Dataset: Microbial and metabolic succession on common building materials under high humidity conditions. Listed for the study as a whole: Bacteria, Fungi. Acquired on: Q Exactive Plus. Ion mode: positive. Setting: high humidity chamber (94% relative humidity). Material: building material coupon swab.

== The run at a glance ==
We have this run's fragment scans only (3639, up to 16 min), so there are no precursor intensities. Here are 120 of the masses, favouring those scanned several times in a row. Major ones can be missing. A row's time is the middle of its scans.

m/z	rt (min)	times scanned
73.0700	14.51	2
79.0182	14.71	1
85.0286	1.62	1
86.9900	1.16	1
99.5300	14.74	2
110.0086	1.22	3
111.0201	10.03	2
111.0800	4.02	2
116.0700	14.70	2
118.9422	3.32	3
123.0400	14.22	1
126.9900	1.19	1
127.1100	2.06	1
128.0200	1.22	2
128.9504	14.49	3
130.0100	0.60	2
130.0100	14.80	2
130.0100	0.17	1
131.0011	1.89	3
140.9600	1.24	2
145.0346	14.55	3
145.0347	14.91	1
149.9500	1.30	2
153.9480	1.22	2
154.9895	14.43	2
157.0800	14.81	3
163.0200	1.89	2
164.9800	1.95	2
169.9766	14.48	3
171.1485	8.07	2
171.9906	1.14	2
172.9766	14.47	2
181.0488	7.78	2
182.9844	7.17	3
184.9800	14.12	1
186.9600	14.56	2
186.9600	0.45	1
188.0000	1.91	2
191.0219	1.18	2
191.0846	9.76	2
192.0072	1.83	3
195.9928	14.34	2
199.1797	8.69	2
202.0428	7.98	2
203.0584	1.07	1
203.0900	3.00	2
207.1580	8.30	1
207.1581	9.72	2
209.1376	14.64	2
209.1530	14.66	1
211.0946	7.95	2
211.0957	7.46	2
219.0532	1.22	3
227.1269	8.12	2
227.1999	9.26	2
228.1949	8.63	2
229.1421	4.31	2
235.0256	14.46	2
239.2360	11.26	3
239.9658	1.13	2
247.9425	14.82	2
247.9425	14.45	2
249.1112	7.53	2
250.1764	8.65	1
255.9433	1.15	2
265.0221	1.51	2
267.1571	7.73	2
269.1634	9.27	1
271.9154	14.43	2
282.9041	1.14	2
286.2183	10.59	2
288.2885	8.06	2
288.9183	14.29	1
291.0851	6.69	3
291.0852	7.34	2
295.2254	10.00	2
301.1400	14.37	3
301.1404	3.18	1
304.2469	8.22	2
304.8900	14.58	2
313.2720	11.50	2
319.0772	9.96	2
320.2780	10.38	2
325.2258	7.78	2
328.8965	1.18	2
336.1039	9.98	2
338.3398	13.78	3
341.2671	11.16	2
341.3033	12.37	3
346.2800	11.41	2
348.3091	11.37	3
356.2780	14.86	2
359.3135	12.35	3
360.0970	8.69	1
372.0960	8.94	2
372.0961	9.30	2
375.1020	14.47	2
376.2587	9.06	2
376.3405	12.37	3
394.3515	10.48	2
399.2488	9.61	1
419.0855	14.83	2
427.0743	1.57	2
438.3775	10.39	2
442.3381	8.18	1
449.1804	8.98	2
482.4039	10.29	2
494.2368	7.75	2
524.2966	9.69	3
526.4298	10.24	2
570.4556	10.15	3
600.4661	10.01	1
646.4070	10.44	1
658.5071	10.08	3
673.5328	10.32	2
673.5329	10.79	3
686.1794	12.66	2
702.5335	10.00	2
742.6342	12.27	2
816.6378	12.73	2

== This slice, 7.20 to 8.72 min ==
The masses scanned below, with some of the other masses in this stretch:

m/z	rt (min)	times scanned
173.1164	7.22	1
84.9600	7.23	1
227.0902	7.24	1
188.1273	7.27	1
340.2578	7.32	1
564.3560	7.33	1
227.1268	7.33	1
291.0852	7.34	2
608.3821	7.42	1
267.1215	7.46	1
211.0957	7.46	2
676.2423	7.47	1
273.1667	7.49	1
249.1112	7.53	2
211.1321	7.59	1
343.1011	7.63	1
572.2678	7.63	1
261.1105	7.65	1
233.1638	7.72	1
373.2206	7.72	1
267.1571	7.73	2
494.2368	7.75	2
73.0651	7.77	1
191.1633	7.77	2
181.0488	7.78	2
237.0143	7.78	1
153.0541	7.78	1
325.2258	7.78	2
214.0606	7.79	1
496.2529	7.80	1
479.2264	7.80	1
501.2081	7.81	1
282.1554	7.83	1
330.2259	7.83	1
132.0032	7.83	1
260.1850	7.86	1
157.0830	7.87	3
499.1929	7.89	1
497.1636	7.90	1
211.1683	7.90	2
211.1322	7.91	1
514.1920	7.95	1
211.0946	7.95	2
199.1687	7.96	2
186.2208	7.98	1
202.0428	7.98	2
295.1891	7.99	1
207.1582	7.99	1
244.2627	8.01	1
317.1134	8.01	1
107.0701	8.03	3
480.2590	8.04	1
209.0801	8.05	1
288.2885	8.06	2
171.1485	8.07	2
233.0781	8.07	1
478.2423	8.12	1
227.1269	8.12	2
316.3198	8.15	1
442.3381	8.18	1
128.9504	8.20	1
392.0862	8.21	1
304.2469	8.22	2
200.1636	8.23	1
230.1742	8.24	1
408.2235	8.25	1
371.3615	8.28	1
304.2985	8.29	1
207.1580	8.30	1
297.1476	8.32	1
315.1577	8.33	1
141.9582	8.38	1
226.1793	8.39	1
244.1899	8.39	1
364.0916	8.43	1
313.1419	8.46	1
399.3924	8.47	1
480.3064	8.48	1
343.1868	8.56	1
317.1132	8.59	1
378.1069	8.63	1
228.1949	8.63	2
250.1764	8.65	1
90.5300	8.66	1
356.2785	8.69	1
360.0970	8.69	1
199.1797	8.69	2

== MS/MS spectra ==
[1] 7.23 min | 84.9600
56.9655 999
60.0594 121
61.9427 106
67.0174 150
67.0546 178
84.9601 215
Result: Losses from the precursor: CO to 56.9655.

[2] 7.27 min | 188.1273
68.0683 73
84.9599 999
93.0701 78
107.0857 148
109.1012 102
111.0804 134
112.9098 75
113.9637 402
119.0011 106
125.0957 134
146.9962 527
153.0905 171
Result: Likely formula C9H14O3 ([M+NH4]+, ion C9H18NO3+). Some main peaks are unassigned, so the spectrum may be mixed.

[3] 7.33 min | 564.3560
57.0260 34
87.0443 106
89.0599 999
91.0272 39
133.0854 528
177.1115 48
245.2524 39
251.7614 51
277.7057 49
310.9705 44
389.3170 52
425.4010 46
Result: C24H50O13, seen as [M+NH4]+; assigned to dodecaethylene glycol, OCCOCCOCCOCCOCCOCCOCCOCCOCCOCCOCCOCCO. Class: Organooxygen compounds.
Peaks: 87.0443 C4H7O2+; 89.0599 C4H9O2+ (piece *CCOCCO); 133.0854 C6H13O3+ (piece *CCOCCOCCO); 177.1115 C8H17O4+ (piece *CCOCCOCCOCCO)
Chance of each structure for C24H50O13 [M+NH4]+: dodecaethylene glycol, OCCOCCOCCOCCOCCOCCOCCOCCOCCOCCOCCOCCO 0.95; something else 0.05

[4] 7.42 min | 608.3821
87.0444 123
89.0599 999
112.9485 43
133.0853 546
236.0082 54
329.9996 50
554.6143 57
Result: C26H54O14, seen as [M+NH4]+; assigned to HO-PEG13-OH, OCCOCCOCCOCCOCCOCCOCCOCCOCCOCCOCCOCCOCCO. Class: Organooxygen compounds.
Peaks: 87.0444 C4H7O2+; 89.0599 C4H9O2+ (piece *CCOCCO); 133.0853 C6H13O3+ (piece *CCOCCOCCO)
Chance of each structure for C26H54O14 [M+NH4]+: HO-PEG13-OH, OCCOCCOCCOCCOCCOCCOCCOCCOCCOCCOCCOCCOCCO 0.95; something else 0.05

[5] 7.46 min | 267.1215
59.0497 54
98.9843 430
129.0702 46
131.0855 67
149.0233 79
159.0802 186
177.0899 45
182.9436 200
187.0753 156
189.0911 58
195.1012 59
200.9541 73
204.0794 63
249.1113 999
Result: Likely formula C14H18O5 ([M+H]+, ion C14H19O5+). This scan alone may not settle the call.
Peaks: 59.0497 C3H7O+; 129.0702 C10H9+; 131.0855 C10H11+; 149.0233 C8H5O3+; 159.0802 C11H11O+; 177.0899 C11H13O2+ loss of C3H6O3; 187.0753 C12H11O2+; 189.0911 C12H13O2+ loss of C2H6O3; 195.1012 C11H15O3+ loss of C3H4O2; 249.1113 C14H17O4+ loss of H2O

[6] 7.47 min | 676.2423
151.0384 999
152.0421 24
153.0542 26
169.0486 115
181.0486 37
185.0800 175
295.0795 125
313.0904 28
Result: Likely formula C29H38O17 ([M+NH4]+, ion C29H42NO17+). Class: Tannins.
Peaks: 151.0384 C8H7O3+; 169.0486 C8H9O4+; 185.0800 C9H13O4+; 295.0795 C14H15O7+

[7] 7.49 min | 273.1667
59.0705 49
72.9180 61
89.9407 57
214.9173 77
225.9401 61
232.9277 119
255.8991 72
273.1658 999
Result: Tentative composition C12H26NaO5+. Another ion of the same compound would help confirm this.

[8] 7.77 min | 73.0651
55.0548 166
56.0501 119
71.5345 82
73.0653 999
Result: Likely formula C4H8O ([M+H]+, ion C4H9O+).

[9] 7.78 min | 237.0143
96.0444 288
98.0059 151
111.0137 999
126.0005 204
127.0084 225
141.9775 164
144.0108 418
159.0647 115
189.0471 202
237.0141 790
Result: Tentative composition C10H9N2OS2+. Class: Pyridines and derivatives.
Peaks: 96.0444 C5H6NO+; 98.0059 C4H4NS+; 126.0005 C5H4NOS+; 141.9775 C5H4NS2+ loss of C5H5NO; 189.0471 C10H9N2S+ loss of OS; 237.0141 precursor
Chance of each structure for C10H8N2OS2 [M+H]+: 1-oxido-2-(pyridin-2-yldisulfanyl)pyridin-1-ium, [O-][n+]1ccccc1SSc1ccccn1 0.17; 2-pyridin-2-ylsulfinylsulfanylpyridine, [O-][S+](Sc1ccccn1)c1ccccn1 0.07; something else 0.76

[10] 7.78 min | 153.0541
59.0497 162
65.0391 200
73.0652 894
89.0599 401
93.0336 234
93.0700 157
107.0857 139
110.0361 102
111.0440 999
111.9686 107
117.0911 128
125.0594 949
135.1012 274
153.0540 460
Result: Tentatively Vanillin, COc1cc(C=O)ccc1O or a related isomer (C8H8O3, [M+H]+).
Peaks: 65.0391 C5H5+ loss of C3H4O3; 93.0336 C6H5O+ loss of C2H4O2; 111.0440 C6H7O2+ loss of C2H2O; 125.0594 C7H9O2+ loss of CO; 153.0540 precursor
Chance of each structure for C8H8O3 [M+H]+: Vanillin, COc1cc(C=O)ccc1O 0.35; 5-methoxy-6-oxocyclohexa-1,3-diene-1-carbaldehyde, COC1C=CC=C(C=O)C1=O 0.07; something else 0.58

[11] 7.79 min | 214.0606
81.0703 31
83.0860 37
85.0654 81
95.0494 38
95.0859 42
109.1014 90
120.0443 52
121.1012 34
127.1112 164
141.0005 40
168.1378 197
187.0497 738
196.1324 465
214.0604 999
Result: Likely formula C11H7N3O2 ([M+H]+, ion C11H8N3O2+).

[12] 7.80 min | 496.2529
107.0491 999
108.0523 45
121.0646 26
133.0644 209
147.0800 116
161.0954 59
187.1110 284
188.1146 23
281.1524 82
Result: Tentatively OCC1OC(OC(CCc2ccc(O)cc2)CC(O)CCc2ccc(O)cc2)C(O)C(O)C1O or a related isomer (C25H34O9, [M+NH4]+).
Peaks: 107.0491 C7H7O+; 133.0644 C9H9O+; 147.0800 C10H11O+; 161.0954 C11H13O+; 187.1110 C13H15O+

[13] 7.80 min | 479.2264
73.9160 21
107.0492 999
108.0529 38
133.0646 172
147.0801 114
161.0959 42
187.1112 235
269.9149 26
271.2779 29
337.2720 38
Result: Elutes with scan 12, and together they fit one molecule, C25H34O9, as [M+NH4]+ there and [M+H]+ here. Tentatively OCC1OC(OC(CCc2ccc(O)cc2)CC(O)CCc2ccc(O)cc2)C(O)C(O)C1O or a related isomer (C25H34O9, [M+H]+).
Peaks: 107.0492 C7H7O+; 133.0646 C9H9O+; 147.0801 C10H11O+; 161.0959 C11H13O+; 187.1112 C13H15O+

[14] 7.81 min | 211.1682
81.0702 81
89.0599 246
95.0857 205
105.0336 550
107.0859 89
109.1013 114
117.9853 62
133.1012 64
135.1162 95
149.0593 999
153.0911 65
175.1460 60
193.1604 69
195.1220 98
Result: Likely formula C13H22O2 ([M+H]+, ion C13H23O2+).

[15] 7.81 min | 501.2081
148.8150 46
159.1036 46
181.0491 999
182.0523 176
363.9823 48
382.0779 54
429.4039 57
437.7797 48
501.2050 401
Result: Appears at about the same time as scan 12, and the two masses fit one molecule, C25H34O9, as [M+NH4]+ there and [M+Na]+ here. Tentatively OCC1OC(OC(CCc2ccc(O)cc2)CC(O)CCc2ccc(O)cc2)C(O)C(O)C1O or a related isomer (C25H34O9, [M+Na]+). Another ion of the same compound would help confirm this.
Peaks: 181.0491 C9H9O4+; 501.2050 precursor

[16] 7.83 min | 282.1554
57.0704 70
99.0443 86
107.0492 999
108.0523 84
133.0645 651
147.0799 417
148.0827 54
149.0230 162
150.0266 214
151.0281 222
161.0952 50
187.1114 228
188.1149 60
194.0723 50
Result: By mass alone: 57.0704 C4H9+.

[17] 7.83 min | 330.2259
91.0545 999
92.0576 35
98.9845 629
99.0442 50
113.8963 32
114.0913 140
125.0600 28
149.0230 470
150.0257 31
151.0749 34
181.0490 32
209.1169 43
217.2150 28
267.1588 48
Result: Tentative composition C17H32NO5+.
Peaks: 91.0545 C7H7+; 99.0442 C5H7O2+; 149.0230 C8H5O3+; 267.1588 C15H23O4+

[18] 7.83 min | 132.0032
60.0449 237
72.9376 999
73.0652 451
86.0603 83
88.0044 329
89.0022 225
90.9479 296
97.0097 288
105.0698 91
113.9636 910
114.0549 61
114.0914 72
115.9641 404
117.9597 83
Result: No annotation.

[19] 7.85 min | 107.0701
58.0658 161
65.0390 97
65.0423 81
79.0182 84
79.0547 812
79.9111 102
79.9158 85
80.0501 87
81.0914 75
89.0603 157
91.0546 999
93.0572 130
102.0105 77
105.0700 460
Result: The ion is C4H11O3+. Some main peaks are unassigned, so the spectrum may be mixed.

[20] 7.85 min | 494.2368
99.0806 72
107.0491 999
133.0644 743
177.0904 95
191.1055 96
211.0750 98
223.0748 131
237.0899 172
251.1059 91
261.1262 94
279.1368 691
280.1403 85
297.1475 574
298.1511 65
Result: Likely formula C25H32O9 ([M+NH4]+, ion C25H36NO9+).
Peaks: 99.0806 C6H11O+; 107.0491 C7H7O+; 133.0644 C9H9O+; 177.0904 C11H13O2+; 191.1055 C12H15O2+; 211.0750 C14H11O2+; 223.0748 C15H11O2+; 237.0899 C16H13O2+; 251.1059 C17H15O2+; 261.1262 C19H17O+; 297.1475 C19H21O3+

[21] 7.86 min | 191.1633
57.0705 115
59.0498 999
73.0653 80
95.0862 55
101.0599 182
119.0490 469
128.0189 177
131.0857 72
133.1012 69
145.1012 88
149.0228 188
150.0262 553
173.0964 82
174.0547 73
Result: Tentative composition C10H23O3+. Some main peaks are unassigned, so the spectrum may be mixed.

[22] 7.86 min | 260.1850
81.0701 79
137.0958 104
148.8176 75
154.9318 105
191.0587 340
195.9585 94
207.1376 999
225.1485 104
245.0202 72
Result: Likely formula C13H22O4 ([M+NH4]+, ion C13H26NO4+).
Peaks: 81.0701 C6H9+; 137.0958 C9H13O+; 207.1376 C13H19O2+ loss of 2 H2O + NH3; 225.1485 C13H21O3+ loss of H2O + NH3

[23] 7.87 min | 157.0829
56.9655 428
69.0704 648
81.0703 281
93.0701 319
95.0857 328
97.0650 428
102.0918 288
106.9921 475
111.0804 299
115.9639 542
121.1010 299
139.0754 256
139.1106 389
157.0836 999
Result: Tentative composition C6H14NaO3+. This scan alone may not settle the call. Some main peaks are unassigned, so the spectrum may be mixed.

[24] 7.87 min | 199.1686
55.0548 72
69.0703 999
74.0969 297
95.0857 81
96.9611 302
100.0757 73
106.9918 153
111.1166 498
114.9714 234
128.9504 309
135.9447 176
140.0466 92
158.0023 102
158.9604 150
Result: Likely formula C12H22O2 ([M+H]+, ion C12H23O2+). Some main peaks are unassigned, so the spectrum may be mixed.

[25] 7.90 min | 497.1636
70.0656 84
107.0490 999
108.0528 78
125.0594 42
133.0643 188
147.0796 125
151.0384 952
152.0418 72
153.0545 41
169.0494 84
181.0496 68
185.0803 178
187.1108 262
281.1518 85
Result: Likely formula C23H28O12 ([M+H]+, ion C23H29O12+). Class: Tannins.
Peaks: 107.0490 C7H7O+; 125.0594 C7H9O2+; 133.0643 C9H9O+; 147.0796 C10H11O+; 151.0384 C8H7O3+; 153.0545 C8H9O3+; 169.0494 C8H9O4+; 181.0496 C9H9O4+; 185.0803 C9H13O4+; 187.1108 C13H15O+; 281.1518 C19H21O2+
Chance of each structure for C23H28O12 [M+H]+: COc1cc(C(=O)OCC2OC(Oc3cc(OC)c(OC)c(OC)c3)C(O)C(O)C2O)ccc1O 0.13; something else 0.87

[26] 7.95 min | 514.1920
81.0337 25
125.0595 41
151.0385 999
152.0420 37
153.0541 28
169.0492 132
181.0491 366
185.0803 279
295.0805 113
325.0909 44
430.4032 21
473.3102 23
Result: Tentatively COc1cc(C(=O)OCC2OC(Oc3cc(OC)c(OC)c(OC)c3)C(O)C(O)C2O)ccc1O or a related isomer (C23H28O12, [M+NH4]+).
Peaks: 125.0595 C7H9O2+; 151.0385 C8H7O3+; 169.0492 C8H9O4+; 181.0491 C9H9O4+; 185.0803 C9H13O4+; 295.0805 C14H15O7+; 325.0909 C15H17O8+
Chance of each structure for C23H28O12 [M+NH4]+: COc1cc(C(=O)OCC2OC(Oc3cc(OC)c(OC)c(OC)c3)C(O)C(O)C2O)ccc1O 0.30; something else 0.70

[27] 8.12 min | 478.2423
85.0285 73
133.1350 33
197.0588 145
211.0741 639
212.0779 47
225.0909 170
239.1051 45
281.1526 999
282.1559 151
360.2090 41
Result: Likely formula C25H32O8 ([M+NH4]+, ion C25H36NO8+).
Peaks: 85.0285 C4H5O2+; 197.0588 C13H9O2+; 211.0741 C14H11O2+; 225.0909 C15H13O2+; 239.1051 C16H15O2+; 281.1526 C19H21O2+

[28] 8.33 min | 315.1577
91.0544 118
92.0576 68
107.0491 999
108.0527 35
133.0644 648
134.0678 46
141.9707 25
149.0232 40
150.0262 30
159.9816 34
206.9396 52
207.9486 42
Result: [M+H]+ of C19H22O4; best candidate, uncertain: Platyphyllonol, O=C(CCc1ccc(O)cc1)CC(O)CCc1ccc(O)cc1. Class: Diarylheptanoids.
Peaks: 91.0544 C7H7+; 107.0491 C7H7O+; 133.0644 C9H9O+; 149.0232 C8H5O3+
Chance of each structure for C19H22O4 [M+H]+: Platyphyllonol, O=C(CCc1ccc(O)cc1)CC(O)CCc1ccc(O)cc1 0.65; something else 0.35

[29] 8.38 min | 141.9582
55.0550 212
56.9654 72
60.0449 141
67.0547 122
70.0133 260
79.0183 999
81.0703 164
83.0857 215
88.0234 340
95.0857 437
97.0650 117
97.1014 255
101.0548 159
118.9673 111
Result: No confident match or formula.

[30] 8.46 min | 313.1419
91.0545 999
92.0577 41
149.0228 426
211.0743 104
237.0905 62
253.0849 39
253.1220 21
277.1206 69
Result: Tentatively Benzyl butyl phthalate, CCCCOC(=O)c1ccccc1C(=O)OCc1ccccc1 or a related isomer (C19H20O4, [M+H]+). Class: Benzene and substituted derivatives.
Peaks: 91.0545 C7H7+; 149.0228 C8H5O3+; 211.0743 C14H11O2+; 237.0905 C16H13O2+ loss of C3H8O2; 277.1206 C19H17O2+ loss of 2 H2O

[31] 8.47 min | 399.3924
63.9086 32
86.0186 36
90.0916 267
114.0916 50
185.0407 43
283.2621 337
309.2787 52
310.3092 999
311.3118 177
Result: Likely formula C24H51N2O2 ([M]+, ion C24H51N2O2+). Class: Fatty Acyls.
Peaks: 90.0916 C4H12NO+; 114.0916 C6H12NO+; 283.2621 C18H35O2+; 310.3092 C20H40NO+ loss of C4H11NO
Chance of each structure: 2-hydroxyethyl-dimethyl-[2-(octadecanoylamino)ethyl]azanium, CCCCCCCCCCCCCCCCCC(=O)NCC[N+](C)(C)CCO as [M]+ 0.12; CCCCCCCCCCCCCCCCC(=O)NCCC[N+](C)(C)CCO as [M]+ 0.11; N-[2-[ethyl(2-hydroxyethyl)amino]ethyl]octadecanamide, CCCCCCCCCCCCCCCCCC(=O)NCCN(CC)CCO as [M+H]+ 0.03; something else 0.74

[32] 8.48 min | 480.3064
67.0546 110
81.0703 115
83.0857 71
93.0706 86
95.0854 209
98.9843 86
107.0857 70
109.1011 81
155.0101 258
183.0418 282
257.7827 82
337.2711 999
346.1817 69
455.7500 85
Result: Tentatively CCCCCC=CCC=CCCCCCCCC(=O)OCC(O)COP(=O)(O)OCC or a related isomer (C23H43O7P, [M+NH4]+).
Peaks: 67.0546 C5H7+; 81.0703 C6H9+; 83.0857 C6H11+; 93.0706 C7H9+; 95.0854 C7H11+; 98.9843 H4O4P+; 107.0857 C8H11+; 109.1011 C8H13+; 155.0101 C3H8O5P+; 183.0418 C5H12O5P+; 337.2711 C21H37O3+
Chance of each structure for C23H43O7P [M+NH4]+: CCCCCC=CCC=CCCCCCCCC(=O)OCC(O)COP(=O)(O)OCC 0.30; CCCCCC=CCC=CCCCCCCCC(=O)OC(CO)COP(=O)(O)OCC (in silico) 0.04; something else 0.66

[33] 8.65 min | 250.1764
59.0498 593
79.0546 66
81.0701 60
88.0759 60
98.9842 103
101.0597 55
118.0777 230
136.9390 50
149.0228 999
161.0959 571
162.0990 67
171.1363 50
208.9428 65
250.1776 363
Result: The ion is C13H25NNaO2+. Another ion of the same compound would help confirm this. Some main peaks are unassigned, so the spectrum may be mixed.

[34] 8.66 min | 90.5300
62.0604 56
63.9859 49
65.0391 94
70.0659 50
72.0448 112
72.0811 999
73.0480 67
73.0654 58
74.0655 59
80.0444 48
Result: No confident match or formula.

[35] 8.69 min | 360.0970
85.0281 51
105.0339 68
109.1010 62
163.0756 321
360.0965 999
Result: The ion is C20H14N3O4+. Another ion of the same compound would help confirm this.

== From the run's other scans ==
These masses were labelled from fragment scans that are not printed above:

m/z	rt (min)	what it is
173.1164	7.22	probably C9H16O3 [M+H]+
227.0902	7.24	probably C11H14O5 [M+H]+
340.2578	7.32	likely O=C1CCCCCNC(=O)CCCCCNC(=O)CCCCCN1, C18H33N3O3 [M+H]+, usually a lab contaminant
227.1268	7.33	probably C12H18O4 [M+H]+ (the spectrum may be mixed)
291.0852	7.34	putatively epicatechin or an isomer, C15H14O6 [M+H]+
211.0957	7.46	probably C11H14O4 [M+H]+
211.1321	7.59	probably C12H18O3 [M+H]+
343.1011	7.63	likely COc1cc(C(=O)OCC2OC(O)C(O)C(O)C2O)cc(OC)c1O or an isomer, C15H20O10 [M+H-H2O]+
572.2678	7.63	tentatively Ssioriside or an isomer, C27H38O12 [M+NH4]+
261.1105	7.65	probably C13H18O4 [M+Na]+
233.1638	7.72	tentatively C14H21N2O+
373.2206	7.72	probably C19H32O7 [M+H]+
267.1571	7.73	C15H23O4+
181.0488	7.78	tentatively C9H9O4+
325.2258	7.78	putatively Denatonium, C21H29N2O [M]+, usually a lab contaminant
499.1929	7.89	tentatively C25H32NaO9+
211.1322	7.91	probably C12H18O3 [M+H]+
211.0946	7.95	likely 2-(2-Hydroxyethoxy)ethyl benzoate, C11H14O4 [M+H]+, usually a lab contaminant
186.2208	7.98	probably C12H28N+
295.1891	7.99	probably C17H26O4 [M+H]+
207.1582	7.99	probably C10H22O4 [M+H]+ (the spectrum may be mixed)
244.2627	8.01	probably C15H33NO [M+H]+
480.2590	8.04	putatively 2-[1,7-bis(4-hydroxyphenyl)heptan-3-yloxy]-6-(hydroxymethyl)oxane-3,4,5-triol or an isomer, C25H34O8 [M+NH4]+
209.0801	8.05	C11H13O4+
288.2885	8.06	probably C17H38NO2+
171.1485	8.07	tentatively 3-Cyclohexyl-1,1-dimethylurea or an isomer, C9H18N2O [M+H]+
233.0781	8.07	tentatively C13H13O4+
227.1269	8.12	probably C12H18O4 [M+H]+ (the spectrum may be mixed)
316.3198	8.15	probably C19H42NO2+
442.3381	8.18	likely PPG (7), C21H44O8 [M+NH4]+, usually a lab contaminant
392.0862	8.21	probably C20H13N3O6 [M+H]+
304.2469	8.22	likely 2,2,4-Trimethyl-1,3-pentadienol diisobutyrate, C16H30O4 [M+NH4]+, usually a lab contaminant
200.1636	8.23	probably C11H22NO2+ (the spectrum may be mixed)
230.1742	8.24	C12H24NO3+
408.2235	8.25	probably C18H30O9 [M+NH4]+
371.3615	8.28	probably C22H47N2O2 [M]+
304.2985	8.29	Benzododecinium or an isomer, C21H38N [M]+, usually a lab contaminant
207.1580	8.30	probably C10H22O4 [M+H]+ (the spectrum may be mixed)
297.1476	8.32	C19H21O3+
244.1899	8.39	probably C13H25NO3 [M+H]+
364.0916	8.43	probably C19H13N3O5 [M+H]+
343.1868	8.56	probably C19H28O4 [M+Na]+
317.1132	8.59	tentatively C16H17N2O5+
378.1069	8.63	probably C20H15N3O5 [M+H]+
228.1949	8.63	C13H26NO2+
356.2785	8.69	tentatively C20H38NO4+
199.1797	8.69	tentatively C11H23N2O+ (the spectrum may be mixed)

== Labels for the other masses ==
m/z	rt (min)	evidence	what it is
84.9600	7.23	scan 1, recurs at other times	not assigned (perhaps background, or a peak's tail)
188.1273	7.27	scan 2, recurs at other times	probably C9H14O3 [M+NH4]+ (the spectrum may be mixed) (perhaps background, or a peak's tail)
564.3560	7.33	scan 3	dodecaethylene glycol, C24H50O13 [M+NH4]+, usually a lab contaminant
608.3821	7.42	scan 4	HO-PEG13-OH, C26H54O14 [M+NH4]+, usually a lab contaminant
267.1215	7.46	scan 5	probably C14H18O5 [M+H]+
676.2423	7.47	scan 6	probably C29H38O17 [M+NH4]+
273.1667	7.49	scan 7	tentatively C12H26NaO5+
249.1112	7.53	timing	probably [M+H-H2O]+ of the molecule that gives 267.1215 (C14H18O5)
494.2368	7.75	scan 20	probably C25H32O9 [M+NH4]+
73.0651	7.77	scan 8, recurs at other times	probably C4H8O [M+H]+ (perhaps background, or a peak's tail)
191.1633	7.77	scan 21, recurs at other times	tentatively C10H23O3+ (the spectrum may be mixed) (perhaps background, or a peak's tail)
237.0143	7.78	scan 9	tentatively C10H9N2OS2+
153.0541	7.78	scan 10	tentatively Vanillin or an isomer, C8H8O3 [M+H]+
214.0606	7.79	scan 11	probably C11H7N3O2 [M+H]+
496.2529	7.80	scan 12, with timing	probably [M+NH4]+ of the molecule that gives 479.2264 (C25H34O9)
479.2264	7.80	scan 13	tentatively OCC1OC(OC(CCc2ccc(O)cc2)CC(O)CCc2ccc(O)cc2)C(O)C(O)C1O or an isomer, C25H34O9 [M+H]+
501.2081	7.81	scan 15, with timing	probably [M+Na]+ of the molecule that gives 479.2264 (C25H34O9)
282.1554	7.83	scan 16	not assigned
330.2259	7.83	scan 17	tentatively C17H32NO5+
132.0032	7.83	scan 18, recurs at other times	not assigned (perhaps background, or a peak's tail)
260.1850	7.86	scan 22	probably C13H22O4 [M+NH4]+
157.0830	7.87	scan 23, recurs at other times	tentatively C6H14NaO3+ (the spectrum may be mixed) (perhaps background, or a peak's tail)
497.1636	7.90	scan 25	probably C23H28O12 [M+H]+
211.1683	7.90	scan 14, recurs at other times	probably C13H22O2 [M+H]+ (perhaps background, or a peak's tail)
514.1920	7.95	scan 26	tentatively COc1cc(C(=O)OCC2OC(Oc3cc(OC)c(OC)c(OC)c3)C(O)C(O)C2O)ccc1O or an isomer, C23H28O12 [M+NH4]+
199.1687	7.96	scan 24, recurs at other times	probably C12H22O2 [M+H]+ (the spectrum may be mixed) (perhaps background, or a peak's tail)
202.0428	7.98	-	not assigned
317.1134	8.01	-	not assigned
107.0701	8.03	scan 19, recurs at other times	probably C4H11O3+ (the spectrum may be mixed) (perhaps background, or a peak's tail)
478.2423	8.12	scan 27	probably C25H32O8 [M+NH4]+
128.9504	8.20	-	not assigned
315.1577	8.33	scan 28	tentatively Platyphyllonol, C19H22O4 [M+H]+
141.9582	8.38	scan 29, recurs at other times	not assigned (perhaps background, or a peak's tail)
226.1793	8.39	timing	probably [M+H-H2O]+ of the molecule that gives 244.1899 (C13H25NO3)
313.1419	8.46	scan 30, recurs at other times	tentatively Benzyl butyl phthalate or an isomer, C19H20O4 [M+H]+, usually a lab contaminant (perhaps background, or a peak's tail)
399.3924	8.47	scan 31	probably C24H51N2O2 [M]+
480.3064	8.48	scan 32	tentatively CCCCCC=CCC=CCCCCCCCC(=O)OCC(O)COP(=O)(O)OCC or an isomer, C23H43O7P [M+NH4]+
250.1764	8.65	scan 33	probably C13H25NNaO2+ (the spectrum may be mixed)
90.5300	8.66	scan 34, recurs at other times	not assigned (perhaps background, or a peak's tail)
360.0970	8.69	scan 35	probably C20H14N3O4+

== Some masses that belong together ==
- At 7.46 min, 2 masses probably come from one molecule, C14H18O5: 267.1215 [M+H]+ and 249.1112 [M+H-H2O]+.
- At 7.80 min, 3 masses probably come from one molecule, tentatively OCC1OC(OC(CCc2ccc(O)cc2)CC(O)CCc2ccc(O)cc2)C(O)C(O)C1O or an isomer (C25H34O9): 479.2264 [M+H]+, 501.2081 [M+Na]+ and 496.2529 [M+NH4]+.
- At 8.39 min, 2 masses probably come from one molecule, C13H25NO3: 244.1899 [M+H]+ and 226.1793 [M+H-H2O]+.